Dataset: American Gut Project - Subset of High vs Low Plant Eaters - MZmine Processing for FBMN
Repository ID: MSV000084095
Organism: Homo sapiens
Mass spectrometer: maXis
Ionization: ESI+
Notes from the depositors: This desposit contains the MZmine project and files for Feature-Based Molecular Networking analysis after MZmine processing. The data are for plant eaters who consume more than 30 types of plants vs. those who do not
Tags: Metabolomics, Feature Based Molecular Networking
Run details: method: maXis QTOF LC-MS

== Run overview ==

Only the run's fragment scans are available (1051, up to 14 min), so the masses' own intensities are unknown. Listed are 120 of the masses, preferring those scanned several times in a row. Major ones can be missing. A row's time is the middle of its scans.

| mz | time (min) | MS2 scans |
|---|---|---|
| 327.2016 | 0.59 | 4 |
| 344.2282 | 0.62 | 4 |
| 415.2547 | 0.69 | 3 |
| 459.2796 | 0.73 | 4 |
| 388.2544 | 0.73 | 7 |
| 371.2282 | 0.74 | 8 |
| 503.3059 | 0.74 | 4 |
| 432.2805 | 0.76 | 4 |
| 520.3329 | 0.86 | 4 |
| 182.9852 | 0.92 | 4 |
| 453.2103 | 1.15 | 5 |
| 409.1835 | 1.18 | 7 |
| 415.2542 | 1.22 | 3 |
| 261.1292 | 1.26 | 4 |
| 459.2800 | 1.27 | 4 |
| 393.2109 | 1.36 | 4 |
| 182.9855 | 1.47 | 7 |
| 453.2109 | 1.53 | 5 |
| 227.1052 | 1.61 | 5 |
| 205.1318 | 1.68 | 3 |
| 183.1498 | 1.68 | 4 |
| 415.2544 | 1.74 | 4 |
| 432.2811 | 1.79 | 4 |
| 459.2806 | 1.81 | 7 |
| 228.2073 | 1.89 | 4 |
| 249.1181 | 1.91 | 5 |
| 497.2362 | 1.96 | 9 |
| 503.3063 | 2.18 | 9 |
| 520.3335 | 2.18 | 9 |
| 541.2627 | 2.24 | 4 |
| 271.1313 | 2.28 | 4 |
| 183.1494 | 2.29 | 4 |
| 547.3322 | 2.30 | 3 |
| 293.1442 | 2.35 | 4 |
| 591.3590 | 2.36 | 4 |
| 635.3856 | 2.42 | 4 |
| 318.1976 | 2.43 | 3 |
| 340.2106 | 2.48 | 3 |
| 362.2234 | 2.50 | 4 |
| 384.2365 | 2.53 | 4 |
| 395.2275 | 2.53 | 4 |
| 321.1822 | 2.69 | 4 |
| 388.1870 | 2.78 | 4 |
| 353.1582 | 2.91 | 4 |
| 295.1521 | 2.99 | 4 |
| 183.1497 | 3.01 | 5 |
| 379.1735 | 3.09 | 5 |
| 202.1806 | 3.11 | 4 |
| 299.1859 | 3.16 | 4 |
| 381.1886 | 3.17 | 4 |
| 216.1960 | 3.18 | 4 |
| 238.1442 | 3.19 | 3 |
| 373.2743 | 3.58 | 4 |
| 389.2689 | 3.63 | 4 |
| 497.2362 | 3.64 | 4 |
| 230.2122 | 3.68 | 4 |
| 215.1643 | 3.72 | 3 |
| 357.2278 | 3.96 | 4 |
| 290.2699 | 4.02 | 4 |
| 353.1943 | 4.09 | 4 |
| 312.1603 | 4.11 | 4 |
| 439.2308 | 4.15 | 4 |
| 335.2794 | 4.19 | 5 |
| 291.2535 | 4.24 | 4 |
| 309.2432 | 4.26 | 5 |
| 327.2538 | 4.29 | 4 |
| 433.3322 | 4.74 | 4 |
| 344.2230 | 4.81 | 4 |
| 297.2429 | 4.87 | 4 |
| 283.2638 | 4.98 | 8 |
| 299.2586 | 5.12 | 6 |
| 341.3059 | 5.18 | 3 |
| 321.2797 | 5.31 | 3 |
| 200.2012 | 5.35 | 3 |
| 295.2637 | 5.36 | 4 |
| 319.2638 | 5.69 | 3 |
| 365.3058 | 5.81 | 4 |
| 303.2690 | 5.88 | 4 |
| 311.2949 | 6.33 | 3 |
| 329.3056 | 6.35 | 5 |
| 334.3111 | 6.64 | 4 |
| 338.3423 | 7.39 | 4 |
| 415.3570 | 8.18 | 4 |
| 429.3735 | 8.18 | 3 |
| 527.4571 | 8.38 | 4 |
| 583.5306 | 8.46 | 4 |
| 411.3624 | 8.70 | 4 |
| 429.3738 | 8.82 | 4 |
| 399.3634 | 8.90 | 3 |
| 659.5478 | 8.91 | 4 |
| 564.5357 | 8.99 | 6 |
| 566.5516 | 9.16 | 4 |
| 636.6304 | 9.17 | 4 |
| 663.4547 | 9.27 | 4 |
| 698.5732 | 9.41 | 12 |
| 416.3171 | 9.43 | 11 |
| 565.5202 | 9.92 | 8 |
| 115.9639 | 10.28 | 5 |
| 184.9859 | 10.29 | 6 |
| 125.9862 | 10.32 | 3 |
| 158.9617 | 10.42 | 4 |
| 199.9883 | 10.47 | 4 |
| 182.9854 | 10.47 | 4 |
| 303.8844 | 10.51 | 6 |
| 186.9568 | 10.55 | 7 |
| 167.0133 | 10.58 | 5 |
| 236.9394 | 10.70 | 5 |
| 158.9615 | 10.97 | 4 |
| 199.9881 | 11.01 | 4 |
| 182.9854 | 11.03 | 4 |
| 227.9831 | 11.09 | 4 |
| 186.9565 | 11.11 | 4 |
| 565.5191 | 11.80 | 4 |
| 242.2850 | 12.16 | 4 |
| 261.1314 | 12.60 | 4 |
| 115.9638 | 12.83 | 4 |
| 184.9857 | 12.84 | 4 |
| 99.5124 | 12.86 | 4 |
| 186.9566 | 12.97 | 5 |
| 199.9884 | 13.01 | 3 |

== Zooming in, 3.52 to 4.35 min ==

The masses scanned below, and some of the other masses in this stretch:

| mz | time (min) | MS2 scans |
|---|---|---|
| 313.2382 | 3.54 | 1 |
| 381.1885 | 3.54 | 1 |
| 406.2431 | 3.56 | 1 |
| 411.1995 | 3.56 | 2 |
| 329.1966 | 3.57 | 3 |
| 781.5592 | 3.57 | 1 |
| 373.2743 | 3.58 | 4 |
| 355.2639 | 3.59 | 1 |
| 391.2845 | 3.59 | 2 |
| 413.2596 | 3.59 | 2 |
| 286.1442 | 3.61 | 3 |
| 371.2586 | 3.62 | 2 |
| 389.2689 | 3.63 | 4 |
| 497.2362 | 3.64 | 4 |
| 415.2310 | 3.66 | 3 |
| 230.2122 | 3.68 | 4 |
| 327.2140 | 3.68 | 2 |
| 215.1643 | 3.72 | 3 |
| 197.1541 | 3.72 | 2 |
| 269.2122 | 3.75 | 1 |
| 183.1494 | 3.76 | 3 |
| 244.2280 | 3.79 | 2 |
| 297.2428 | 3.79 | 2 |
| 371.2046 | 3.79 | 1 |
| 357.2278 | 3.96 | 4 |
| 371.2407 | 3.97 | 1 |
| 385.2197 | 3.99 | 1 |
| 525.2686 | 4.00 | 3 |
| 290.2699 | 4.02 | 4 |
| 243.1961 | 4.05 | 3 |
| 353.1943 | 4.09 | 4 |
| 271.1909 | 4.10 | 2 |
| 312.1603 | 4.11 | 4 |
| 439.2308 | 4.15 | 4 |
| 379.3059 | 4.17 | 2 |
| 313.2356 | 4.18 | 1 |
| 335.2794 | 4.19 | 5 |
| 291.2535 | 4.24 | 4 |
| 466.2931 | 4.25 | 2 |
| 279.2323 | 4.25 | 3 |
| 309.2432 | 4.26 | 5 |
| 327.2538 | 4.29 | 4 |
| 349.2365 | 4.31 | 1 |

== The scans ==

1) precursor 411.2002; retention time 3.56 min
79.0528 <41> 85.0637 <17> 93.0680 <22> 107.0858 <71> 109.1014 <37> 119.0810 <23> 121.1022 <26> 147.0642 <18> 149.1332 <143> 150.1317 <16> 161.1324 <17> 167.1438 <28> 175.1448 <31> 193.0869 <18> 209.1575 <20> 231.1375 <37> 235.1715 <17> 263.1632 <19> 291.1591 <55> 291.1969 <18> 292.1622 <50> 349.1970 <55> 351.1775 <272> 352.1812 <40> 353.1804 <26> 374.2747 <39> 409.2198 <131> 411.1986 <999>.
C19H32NaO8+; most likely C19H32O8 as [M+Na]+. No structure assigned. Class: Carboxylic acids and derivatives.
Peak assignments: m/z 411.1986 C19H32NaO8+ precursor; m/z 351.1775 C17H28NaO6+ (loss of C2H4O2); m/z 349.1970 C18H30NaO5+ (loss of CH2O3); m/z 291.1969 C18H27O3+; m/z 291.1591 C17H23O4+; m/z 193.0869 C11H13O3+; m/z 167.1438 C11H19O+; m/z 161.1324 C12H17+; m/z 149.1332 C11H17+; m/z 147.0642 C6H11O4+; m/z 109.1014 C8H13+; m/z 107.0858 C8H11+; m/z 85.0637 C5H9O+

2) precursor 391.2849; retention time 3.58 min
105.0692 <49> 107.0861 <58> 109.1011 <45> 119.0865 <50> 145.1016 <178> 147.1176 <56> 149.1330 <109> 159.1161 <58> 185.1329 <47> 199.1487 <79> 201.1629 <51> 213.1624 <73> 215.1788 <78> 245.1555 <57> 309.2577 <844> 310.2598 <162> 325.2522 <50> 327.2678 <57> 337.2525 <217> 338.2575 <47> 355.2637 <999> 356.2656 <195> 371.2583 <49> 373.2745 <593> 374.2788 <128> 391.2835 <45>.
[M+H]+ of 12-Ketolithocholic acid (C24H38O4); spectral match. C(=O)(O)CCC(C)C1CCC2C3CCC4CC(O)CCC4(C)C3CC(=O)C12C. Compound class: Steroids and steroid derivatives.
Peak assignments: m/z 391.2835 C24H39O4+ precursor; m/z 373.2745 C24H37O3+ (loss of H2O); m/z 355.2637 C24H35O2+ (loss of 2 H2O); m/z 337.2525 C24H33O+ (loss of 3 H2O); m/z 327.2678 C23H35O+ (loss of CH2O2 + H2O); m/z 309.2577 C23H33+; m/z 215.1788 C16H23+; m/z 213.1624 C16H21+; m/z 201.1629 C15H21+; m/z 199.1487 C15H19+; m/z 185.1329 C14H17+; m/z 159.1161 C12H15+; m/z 149.1330 C11H17+; m/z 147.1176 C11H15+; m/z 145.1016 C11H13+; m/z 119.0865 C9H11+; m/z 109.1011 C8H13+; m/z 107.0861 C8H11+; m/z 105.0692 C8H9+

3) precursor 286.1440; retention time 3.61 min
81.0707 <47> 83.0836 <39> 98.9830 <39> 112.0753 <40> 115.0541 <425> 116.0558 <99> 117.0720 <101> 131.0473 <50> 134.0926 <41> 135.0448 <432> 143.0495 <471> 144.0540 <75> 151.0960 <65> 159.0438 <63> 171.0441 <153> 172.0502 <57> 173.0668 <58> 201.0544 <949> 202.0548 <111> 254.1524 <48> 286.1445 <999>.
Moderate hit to Piperine, O=C(C=CC=Cc1ccc2c(c1)OCO2)N1CCCCC1; C17H19NO3 as [M+H]+. The formula is firmer than the structure. Compound class: Alkaloids and derivatives.
Peak assignments: m/z 286.1445 C17H20NO3+ precursor; m/z 201.0544 C12H9O3+ (loss of C5H11N); m/z 171.0441 C11H7O2+; m/z 159.0438 C10H7O2+; m/z 143.0495 C10H7O+; m/z 135.0448 C8H7O2+; m/z 115.0541 C9H7+; m/z 112.0753 C6H10NO+

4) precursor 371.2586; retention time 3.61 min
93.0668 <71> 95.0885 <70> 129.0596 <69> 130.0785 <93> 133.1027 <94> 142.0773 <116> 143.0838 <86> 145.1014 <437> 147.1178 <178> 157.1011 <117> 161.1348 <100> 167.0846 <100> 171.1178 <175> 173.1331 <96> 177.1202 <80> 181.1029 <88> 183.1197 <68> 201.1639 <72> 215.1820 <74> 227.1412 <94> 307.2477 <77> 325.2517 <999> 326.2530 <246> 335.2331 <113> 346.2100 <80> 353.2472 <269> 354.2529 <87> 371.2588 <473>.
Ion formula C24H35O3+; adduct and structure open. Class: Steroids and steroid derivatives.
Peak assignments: m/z 371.2588 C24H35O3+ precursor; m/z 353.2472 C24H33O2+ (loss of H2O); m/z 325.2517 C23H33O+ (loss of CH2O2); m/z 201.1639 C15H21+; m/z 173.1331 C13H17+; m/z 171.1178 C13H15+; m/z 167.0846 C13H11+; m/z 157.1011 C12H13+; m/z 147.1178 C11H15+; m/z 145.1014 C11H13+; m/z 142.0773 C11H10+•

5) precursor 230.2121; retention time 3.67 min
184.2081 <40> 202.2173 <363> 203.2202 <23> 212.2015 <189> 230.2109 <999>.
C13H28NO2+; most likely C13H27NO2 as [M+H]+. No structure assigned.
Peak assignments: m/z 230.2109 C13H28NO2+ precursor; m/z 212.2015 C13H26NO+ (loss of H2O); m/z 202.2173 C12H28NO+ (loss of CO)

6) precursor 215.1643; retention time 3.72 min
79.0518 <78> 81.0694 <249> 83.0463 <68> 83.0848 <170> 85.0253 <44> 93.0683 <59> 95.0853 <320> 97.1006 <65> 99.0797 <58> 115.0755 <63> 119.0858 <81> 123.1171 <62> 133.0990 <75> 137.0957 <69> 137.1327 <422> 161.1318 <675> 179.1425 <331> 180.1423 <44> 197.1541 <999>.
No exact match. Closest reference: 3-hydroxylauric acid, CCCCCCCCCC(O)CC(=O)O ([M+H]+ 217.1798), shifted by -2.0157 (-H2). Formula C12H22O3, [M+H]+. The link is tentative.
Peak assignments: m/z 197.1541 C12H21O2+ (loss of H2O); m/z 179.1425 C12H19O+ (loss of 2 H2O); m/z 161.1318 C12H17+ (loss of 3 H2O); m/z 137.1327 C10H17+ (loss of C2H6O3); m/z 137.0957 C9H13O+; m/z 123.1171 C9H15+ (loss of C3H8O3); m/z 119.0858 C9H11+; m/z 115.0755 C6H11O2+; m/z 99.0797 C6H11O+; m/z 97.1006 C7H13+; m/z 95.0853 C7H11+; m/z 83.0848 C6H11+; m/z 81.0694 C6H9+

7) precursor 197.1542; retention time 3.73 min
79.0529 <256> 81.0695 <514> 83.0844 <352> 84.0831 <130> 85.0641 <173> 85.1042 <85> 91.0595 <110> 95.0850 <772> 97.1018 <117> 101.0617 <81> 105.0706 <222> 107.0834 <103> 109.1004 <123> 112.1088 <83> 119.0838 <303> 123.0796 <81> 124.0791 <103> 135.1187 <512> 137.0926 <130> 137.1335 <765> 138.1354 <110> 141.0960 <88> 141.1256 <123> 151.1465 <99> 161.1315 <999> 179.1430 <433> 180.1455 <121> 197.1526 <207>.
Appears at about the same time as scan 6, and the two masses fit one molecule, C12H22O3, as [M+H]+ there and [M+H-H2O]+ here. So this ion is probably C12H21O2+.
Peak assignments: m/z 197.1526 C12H21O2+ precursor; m/z 179.1430 C12H19O+ (loss of H2O); m/z 161.1315 C12H17+ (loss of 2 H2O); m/z 137.1335 C10H17+ (loss of C2H4O2); m/z 123.0796 C8H11O+ (loss of C4H10O); m/z 109.1004 C8H13+ (loss of C4H8O2); m/z 105.0706 C8H9+; m/z 97.1018 C7H13+; m/z 95.0850 C7H11+; m/z 85.0641 C5H9O+; m/z 81.0695 C6H9+

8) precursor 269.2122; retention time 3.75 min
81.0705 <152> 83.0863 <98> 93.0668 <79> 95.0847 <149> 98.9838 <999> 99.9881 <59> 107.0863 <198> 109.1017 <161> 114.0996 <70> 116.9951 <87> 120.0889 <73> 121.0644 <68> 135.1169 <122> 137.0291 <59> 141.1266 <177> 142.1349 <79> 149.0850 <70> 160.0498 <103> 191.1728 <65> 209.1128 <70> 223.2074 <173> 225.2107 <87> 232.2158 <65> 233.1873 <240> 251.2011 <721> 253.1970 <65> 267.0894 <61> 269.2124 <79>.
Tentative composition C16H29O3+.
Peak assignments: m/z 269.2124 C16H29O3+ precursor; m/z 251.2011 C16H27O2+ (loss of H2O); m/z 141.1266 C9H17O+; m/z 135.1169 C10H15+; m/z 121.0644 C8H9O+; m/z 109.1017 C8H13+; m/z 107.0863 C8H11+; m/z 95.0847 C7H11+; m/z 83.0863 C6H11+; m/z 81.0705 C6H9+

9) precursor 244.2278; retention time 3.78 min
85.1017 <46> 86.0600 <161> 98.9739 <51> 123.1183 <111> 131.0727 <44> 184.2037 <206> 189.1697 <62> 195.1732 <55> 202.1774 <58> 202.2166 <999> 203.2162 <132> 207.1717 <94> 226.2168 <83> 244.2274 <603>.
C14H30NO2+; most likely C14H29NO2 as [M+H]+. No structure assigned.
Ranked candidates for C14H29NO2 [M+H]+: CCCCCCCCCCN(CCO)C(C)=O (in silico): 21%; not listed: 79%
Peak assignments: m/z 244.2274 C14H30NO2+ precursor; m/z 226.2168 C14H28NO+ (loss of H2O); m/z 202.2166 C12H28NO+ (loss of C2H2O); m/z 195.1732 C13H23O+; m/z 86.0600 C4H8NO+; m/z 85.1017 C6H13+

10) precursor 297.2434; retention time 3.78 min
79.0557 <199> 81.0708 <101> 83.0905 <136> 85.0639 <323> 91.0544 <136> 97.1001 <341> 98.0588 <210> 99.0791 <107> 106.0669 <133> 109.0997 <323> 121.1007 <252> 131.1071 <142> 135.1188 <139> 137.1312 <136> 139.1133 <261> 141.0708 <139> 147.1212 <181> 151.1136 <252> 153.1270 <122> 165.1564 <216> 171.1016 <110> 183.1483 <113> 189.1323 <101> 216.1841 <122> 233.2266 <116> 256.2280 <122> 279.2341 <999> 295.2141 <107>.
Ion formula C18H33O3+; adduct and structure open. This scan alone may not settle the call.

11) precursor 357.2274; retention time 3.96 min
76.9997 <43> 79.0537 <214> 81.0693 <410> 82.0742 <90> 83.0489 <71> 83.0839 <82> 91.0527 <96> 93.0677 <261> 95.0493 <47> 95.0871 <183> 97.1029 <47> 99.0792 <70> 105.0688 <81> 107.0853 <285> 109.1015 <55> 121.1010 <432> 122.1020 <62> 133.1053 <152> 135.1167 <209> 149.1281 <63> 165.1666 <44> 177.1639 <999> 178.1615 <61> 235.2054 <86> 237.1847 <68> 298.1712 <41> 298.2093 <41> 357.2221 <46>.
C19H33O6+; most likely C19H32O6 as [M+H]+. No structure assigned.
Peak assignments: m/z 237.1847 C15H25O2+; m/z 235.2054 C16H27O+; m/z 177.1639 C13H21+; m/z 135.1167 C10H15+; m/z 121.1010 C9H13+; m/z 109.1015 C8H13+; m/z 107.0853 C8H11+; m/z 105.0688 C8H9+; m/z 95.0493 C6H7O+; m/z 83.0489 C5H7O+; m/z 81.0693 C6H9+; m/z 79.0537 C6H7+

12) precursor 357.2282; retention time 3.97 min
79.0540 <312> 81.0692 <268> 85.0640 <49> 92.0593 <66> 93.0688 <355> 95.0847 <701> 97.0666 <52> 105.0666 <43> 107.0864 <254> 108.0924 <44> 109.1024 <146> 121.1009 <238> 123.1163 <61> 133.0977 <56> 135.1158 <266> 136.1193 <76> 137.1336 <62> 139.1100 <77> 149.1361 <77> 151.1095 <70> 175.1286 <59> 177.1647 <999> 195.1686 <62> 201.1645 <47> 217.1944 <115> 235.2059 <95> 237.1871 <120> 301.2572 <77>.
C19H33O6+; most likely C19H32O6 as [M+H]+. No structure assigned.
Peak assignments: m/z 235.2059 C16H27O+; m/z 217.1944 C16H25+; m/z 177.1647 C13H21+; m/z 135.1158 C10H15+; m/z 123.1163 C9H15+; m/z 121.1009 C9H13+; m/z 107.0864 C8H11+; m/z 95.0847 C7H11+; m/z 93.0688 C7H9+; m/z 85.0640 C5H9O+; m/z 81.0692 C6H9+; m/z 79.0540 C6H7+

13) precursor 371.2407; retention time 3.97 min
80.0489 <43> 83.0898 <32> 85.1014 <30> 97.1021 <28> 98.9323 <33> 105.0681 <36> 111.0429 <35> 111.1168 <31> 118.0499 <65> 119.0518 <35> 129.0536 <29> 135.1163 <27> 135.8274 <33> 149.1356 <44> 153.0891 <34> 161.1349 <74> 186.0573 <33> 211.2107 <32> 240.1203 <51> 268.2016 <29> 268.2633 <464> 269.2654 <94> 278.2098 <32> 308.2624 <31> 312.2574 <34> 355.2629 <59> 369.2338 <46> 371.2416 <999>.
Tentative composition C18H36NaO6+. The call may need more than this one scan.

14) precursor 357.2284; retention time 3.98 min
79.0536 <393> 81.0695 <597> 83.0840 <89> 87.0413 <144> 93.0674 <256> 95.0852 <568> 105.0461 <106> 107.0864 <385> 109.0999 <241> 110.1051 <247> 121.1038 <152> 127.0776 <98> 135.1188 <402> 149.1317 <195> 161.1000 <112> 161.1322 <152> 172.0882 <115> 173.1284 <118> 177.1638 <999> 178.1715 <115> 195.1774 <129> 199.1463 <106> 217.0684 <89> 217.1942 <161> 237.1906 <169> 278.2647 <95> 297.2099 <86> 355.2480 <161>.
C19H33O6+; most likely C19H32O6 as [M+H]+. No structure assigned.
Peak assignments: m/z 217.1942 C16H25+; m/z 177.1638 C13H21+; m/z 172.0882 C12H12O+•; m/z 161.1322 C12H17+; m/z 149.1317 C11H17+; m/z 107.0864 C8H11+; m/z 95.0852 C7H11+; m/z 81.0695 C6H9+; m/z 79.0536 C6H7+

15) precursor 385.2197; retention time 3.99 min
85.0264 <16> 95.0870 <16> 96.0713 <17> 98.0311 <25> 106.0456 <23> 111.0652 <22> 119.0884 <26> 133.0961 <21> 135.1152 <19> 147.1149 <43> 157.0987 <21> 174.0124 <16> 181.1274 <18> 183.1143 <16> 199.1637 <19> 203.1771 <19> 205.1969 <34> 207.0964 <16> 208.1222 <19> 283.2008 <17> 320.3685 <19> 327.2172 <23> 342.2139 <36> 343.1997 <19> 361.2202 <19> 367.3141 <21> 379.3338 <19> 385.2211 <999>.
Precursor loses HNCO to 342.2139. Low-mass fragments fit 133.0961 C5H13N2O2+.

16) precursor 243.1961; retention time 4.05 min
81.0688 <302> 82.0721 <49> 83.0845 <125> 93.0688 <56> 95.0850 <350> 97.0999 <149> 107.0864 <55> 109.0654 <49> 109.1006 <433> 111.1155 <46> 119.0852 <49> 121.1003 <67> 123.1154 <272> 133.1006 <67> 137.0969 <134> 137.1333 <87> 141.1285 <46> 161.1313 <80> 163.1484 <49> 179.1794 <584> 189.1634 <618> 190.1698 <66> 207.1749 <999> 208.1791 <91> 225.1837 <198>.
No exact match. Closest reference: 3-hydroxylauric acid, CCCCCCCCCC(O)CC(=O)O ([M+H]+ 217.1798), shifted by +26.0157 (+C2H2). So [M+H]+ of C14H26O3. Likely change: C2H2 more (two carbons and a double bond). The scaffold is a hypothesis.
Peak assignments: m/z 225.1837 C14H25O2+ (loss of H2O); m/z 207.1749 C14H23O+ (loss of 2 H2O); m/z 189.1634 C14H21+ (loss of 3 H2O); m/z 163.1484 C12H19+; m/z 137.1333 C10H17+; m/z 133.1006 C10H13+; m/z 121.1003 C9H13+; m/z 119.0852 C9H11+; m/z 109.1006 C8H13+; m/z 109.0654 C7H9O+; m/z 107.0864 C8H11+; m/z 95.0850 C7H11+; m/z 93.0688 C7H9+; m/z 83.0845 C6H11+; m/z 81.0688 C6H9+

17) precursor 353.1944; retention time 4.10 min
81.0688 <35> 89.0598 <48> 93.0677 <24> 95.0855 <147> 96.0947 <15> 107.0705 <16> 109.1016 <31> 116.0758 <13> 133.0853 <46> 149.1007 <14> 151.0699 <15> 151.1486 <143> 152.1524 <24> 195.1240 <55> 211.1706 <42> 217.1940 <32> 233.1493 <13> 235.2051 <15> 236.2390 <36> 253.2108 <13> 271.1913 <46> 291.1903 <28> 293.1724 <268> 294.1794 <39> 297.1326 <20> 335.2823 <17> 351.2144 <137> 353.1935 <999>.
C17H30NaO6+; most likely C17H30O6 as [M+Na]+. No structure assigned.
Ranked candidates for C17H30O6 [M+Na]+: CCCCCCCCC(OC(C)=O)C(COC(C)=O)OC(C)=O (in silico): 5%; 2,2-bis(acetyloxymethyl)nonyl acetate, CCCCCCCC(COC(C)=O)(COC(C)=O)COC(C)=O: 5%; not listed: 90%
Peak assignments: m/z 353.1935 C17H30NaO6+ precursor; m/z 297.1326 C13H22NaO6+ (loss of C4H8); m/z 293.1724 C15H26NaO4+ (loss of C2H4O2); m/z 271.1913 C15H27O4+ (loss of C2H3NaO2); m/z 235.2051 C16H27O+; m/z 211.1706 C13H23O2+; m/z 151.1486 C11H19+; m/z 133.0853 C6H13O3+; m/z 109.1016 C8H13+; m/z 107.0705 C4H11O3+; m/z 95.0855 C7H11+; m/z 89.0598 C4H9O2+; m/z 81.0688 C6H9+

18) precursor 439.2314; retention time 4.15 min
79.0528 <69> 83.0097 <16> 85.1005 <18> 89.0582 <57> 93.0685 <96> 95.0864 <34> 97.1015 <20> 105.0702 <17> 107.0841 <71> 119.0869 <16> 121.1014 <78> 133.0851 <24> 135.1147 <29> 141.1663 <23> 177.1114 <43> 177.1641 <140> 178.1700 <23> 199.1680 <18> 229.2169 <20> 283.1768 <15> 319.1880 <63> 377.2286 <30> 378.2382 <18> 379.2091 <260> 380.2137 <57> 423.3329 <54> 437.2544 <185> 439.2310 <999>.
C21H36NaO8+; most likely C21H36O8 as [M+Na]+. No structure assigned.
Peak assignments: m/z 439.2310 C21H36NaO8+ precursor; m/z 379.2091 C19H32NaO6+ (loss of C2H4O2); m/z 377.2286 C20H34NaO5+ (loss of CH2O3); m/z 319.1880 C17H28NaO4+; m/z 283.1768 C12H27O7+; m/z 229.2169 C14H29O2+; m/z 199.1680 C12H23O2+; m/z 177.1641 C13H21+; m/z 177.1114 C8H17O4+; m/z 133.0851 C6H13O3+; m/z 121.1014 C9H13+; m/z 105.0702 C8H9+; m/z 97.1015 C7H13+; m/z 95.0864 C7H11+; m/z 85.1005 C6H13+; m/z 83.0097 C2H4NaO2+

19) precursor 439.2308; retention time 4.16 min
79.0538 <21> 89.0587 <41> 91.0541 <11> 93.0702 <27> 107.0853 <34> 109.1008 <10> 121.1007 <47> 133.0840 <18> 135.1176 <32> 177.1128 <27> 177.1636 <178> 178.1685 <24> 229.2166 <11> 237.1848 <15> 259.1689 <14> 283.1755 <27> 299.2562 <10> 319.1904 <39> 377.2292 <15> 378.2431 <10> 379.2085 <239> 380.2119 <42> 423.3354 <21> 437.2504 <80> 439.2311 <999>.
C21H36NaO8+; most likely C21H36O8 as [M+Na]+. No structure assigned.
Peak assignments: m/z 439.2311 C21H36NaO8+ precursor; m/z 379.2085 C19H32NaO6+ (loss of C2H4O2); m/z 377.2292 C20H34NaO5+ (loss of CH2O3); m/z 319.1904 C19H27O4+; m/z 299.2562 C18H35O3+; m/z 283.1755 C12H27O7+; m/z 237.1848 C15H25O2+; m/z 229.2166 C14H29O2+; m/z 177.1636 C13H21+; m/z 177.1128 C8H17O4+; m/z 135.1176 C10H15+; m/z 121.1007 C9H13+; m/z 109.1008 C8H13+; m/z 107.0853 C8H11+; m/z 93.0702 C7H9+; m/z 91.0541 C7H7+; m/z 89.0587 C4H9O2+; m/z 79.0538 C6H7+

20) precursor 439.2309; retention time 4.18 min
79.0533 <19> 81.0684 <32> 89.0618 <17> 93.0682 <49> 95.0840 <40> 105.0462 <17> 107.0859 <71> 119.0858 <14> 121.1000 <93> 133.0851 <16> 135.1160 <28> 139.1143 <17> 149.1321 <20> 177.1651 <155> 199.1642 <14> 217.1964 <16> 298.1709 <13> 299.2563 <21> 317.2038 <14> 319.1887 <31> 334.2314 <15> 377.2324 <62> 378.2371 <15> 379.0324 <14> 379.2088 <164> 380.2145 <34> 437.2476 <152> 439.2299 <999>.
C21H36NaO8+; most likely C21H36O8 as [M+Na]+. No structure assigned. Class: Carboxylic acids and derivatives.
Peak assignments: m/z 439.2299 C21H36NaO8+ precursor; m/z 379.2088 C19H32NaO6+ (loss of C2H4O2); m/z 299.2563 C18H35O3+; m/z 217.1964 C16H25+; m/z 149.1321 C11H17+; m/z 135.1160 C10H15+; m/z 133.0851 C6H13O3+; m/z 121.1000 C9H13+; m/z 119.0858 C9H11+; m/z 107.0859 C8H11+; m/z 79.0533 C6H7+

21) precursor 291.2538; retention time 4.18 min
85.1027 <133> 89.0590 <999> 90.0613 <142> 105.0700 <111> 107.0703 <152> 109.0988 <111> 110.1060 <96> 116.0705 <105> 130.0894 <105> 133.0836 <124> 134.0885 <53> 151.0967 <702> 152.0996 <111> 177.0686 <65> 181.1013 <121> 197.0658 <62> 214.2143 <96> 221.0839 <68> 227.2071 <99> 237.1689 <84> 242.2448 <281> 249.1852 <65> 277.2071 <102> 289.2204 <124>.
C16H35O4+; most likely C16H34O4 as [M+H]+. No structure assigned. Class: Organooxygen compounds.
Ranked candidates for C16H34O4 [M+H]+: 2-[2-(2-decoxyethoxy)ethoxy]ethanol, CCCCCCCCCCOCCOCCOCCO: 49%; 2-[2-[2-(3-methylnonoxy)ethoxy]ethoxy]ethanol, CCCCCCC(C)CCOCCOCCOCCO: 3%; not listed: 48%
Peak assignments: m/z 151.0967 C6H15O4+; m/z 107.0703 C4H11O3+; m/z 105.0700 C8H9+

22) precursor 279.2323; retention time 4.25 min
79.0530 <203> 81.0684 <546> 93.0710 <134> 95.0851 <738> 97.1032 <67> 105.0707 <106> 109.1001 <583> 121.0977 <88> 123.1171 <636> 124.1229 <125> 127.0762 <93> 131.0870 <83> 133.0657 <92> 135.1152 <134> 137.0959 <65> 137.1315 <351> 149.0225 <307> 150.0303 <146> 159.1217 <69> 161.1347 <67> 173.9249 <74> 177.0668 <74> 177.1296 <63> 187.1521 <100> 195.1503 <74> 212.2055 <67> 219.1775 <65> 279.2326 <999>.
Ion formula C18H31O2+; adduct and structure open. This scan alone may not settle the call.
Peak assignments: m/z 279.2326 C18H31O2+ precursor; m/z 137.1315 C10H17+; m/z 137.0959 C9H13O+; m/z 133.0657 C9H9O+; m/z 127.0762 C7H11O2+; m/z 123.1171 C9H15+; m/z 109.1001 C8H13+; m/z 105.0707 C8H9+; m/z 95.0851 C7H11+

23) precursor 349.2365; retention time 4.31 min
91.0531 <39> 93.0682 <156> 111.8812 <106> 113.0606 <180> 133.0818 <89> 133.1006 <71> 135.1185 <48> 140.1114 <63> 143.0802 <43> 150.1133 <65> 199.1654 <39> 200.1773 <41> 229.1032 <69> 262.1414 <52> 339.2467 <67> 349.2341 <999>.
Ion formula C19H34NaO4+; adduct and structure open. This ion alone may not settle the call.

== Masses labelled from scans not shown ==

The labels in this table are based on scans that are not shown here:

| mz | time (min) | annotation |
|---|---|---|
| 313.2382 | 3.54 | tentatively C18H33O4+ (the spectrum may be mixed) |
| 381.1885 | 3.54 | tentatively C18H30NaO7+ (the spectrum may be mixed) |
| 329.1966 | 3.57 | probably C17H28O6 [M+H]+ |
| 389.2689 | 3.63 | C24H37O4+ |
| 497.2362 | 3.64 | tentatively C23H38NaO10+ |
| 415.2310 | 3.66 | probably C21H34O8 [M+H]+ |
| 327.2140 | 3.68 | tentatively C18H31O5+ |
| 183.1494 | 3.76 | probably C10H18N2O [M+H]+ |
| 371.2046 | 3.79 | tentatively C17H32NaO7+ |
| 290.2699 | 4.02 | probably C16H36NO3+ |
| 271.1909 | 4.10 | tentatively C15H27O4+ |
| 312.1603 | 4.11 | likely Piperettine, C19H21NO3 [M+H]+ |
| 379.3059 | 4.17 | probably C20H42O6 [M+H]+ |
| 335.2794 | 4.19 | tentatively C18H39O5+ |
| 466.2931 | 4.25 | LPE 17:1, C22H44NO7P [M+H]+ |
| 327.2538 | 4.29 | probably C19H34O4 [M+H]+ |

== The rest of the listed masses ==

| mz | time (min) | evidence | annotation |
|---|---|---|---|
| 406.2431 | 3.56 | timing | probably [M+NH4]+ of the molecule that gives 411.1995 (C19H32O8) |
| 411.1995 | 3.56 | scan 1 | probably C19H32O8 [M+Na]+ |
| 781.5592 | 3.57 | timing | probably [2M+H]+ of the molecule that gives 391.2845 (putatively 12-Ketolithocholic acid) |
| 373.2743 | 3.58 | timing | probably [M+H-H2O]+ of the molecule that gives 391.2845 (putatively 12-Ketolithocholic acid) |
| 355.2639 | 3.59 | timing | probably [M+H-2H2O]+ of the molecule that gives 391.2845 (putatively 12-Ketolithocholic acid) |
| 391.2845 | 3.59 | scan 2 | putatively 12-Ketolithocholic acid, C24H38O4 [M+H]+ |
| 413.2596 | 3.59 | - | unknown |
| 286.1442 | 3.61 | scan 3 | tentatively Piperine or an isomer, C17H19NO3 [M+H]+ |
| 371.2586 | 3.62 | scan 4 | C24H35O3+ |
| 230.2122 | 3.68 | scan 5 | probably C13H27NO2 [M+H]+ |
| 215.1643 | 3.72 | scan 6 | probably C12H22O3 [M+H]+ |
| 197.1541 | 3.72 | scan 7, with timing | probably [M+H-H2O]+ of the molecule that gives 215.1643 (C12H22O3) |
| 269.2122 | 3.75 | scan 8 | tentatively C16H29O3+ |
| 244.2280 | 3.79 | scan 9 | probably C14H29NO2 [M+H]+ |
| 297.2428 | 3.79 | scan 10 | probably C18H33O3+ |
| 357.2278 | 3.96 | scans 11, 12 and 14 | probably C19H32O6 [M+H]+ |
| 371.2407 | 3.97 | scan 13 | tentatively C18H36NaO6+ |
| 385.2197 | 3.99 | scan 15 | unknown |
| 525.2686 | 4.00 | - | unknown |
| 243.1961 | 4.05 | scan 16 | probably C14H26O3 [M+H]+ |
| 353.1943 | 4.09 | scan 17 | probably C17H30O6 [M+Na]+ |
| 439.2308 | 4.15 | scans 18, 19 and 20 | probably C21H36O8 [M+Na]+ |
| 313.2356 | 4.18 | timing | probably [M+Na]+ of the molecule that gives 291.2535 (C16H34O4) |
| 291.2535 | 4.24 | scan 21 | probably C16H34O4 [M+H]+ |
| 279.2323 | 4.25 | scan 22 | probably C18H31O2+ |
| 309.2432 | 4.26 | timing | probably [M+H-H2O]+ of the molecule that gives 327.2538 (C19H34O4) |
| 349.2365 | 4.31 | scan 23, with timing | probably [M+Na]+ of the molecule that gives 327.2538 (C19H34O4) |

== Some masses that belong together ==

- At 3.56 min, 2 masses probably come from one molecule, C19H32O8: 411.1995 [M+Na]+ and 406.2431 [M+NH4]+.
- At 3.59 min, 4 masses probably come from one molecule, putatively 12-Ketolithocholic acid (C24H38O4): 391.2845 [M+H]+, 373.2743 [M+H-H2O]+, 355.2639 [M+H-2H2O]+ and 781.5592 [2M+H]+.
- At 3.72 min, 2 masses probably come from one molecule, C12H22O3: 215.1643 [M+H]+ and 197.1541 [M+H-H2O]+.
- At 4.24 min, 2 masses probably come from one molecule, C16H34O4: 291.2535 [M+H]+ and 313.2356 [M+Na]+.
- At 4.29 min, 3 masses probably come from one molecule, C19H34O4: 327.2538 [M+H]+, 349.2365 [M+Na]+ and 309.2432 [M+H-H2O]+.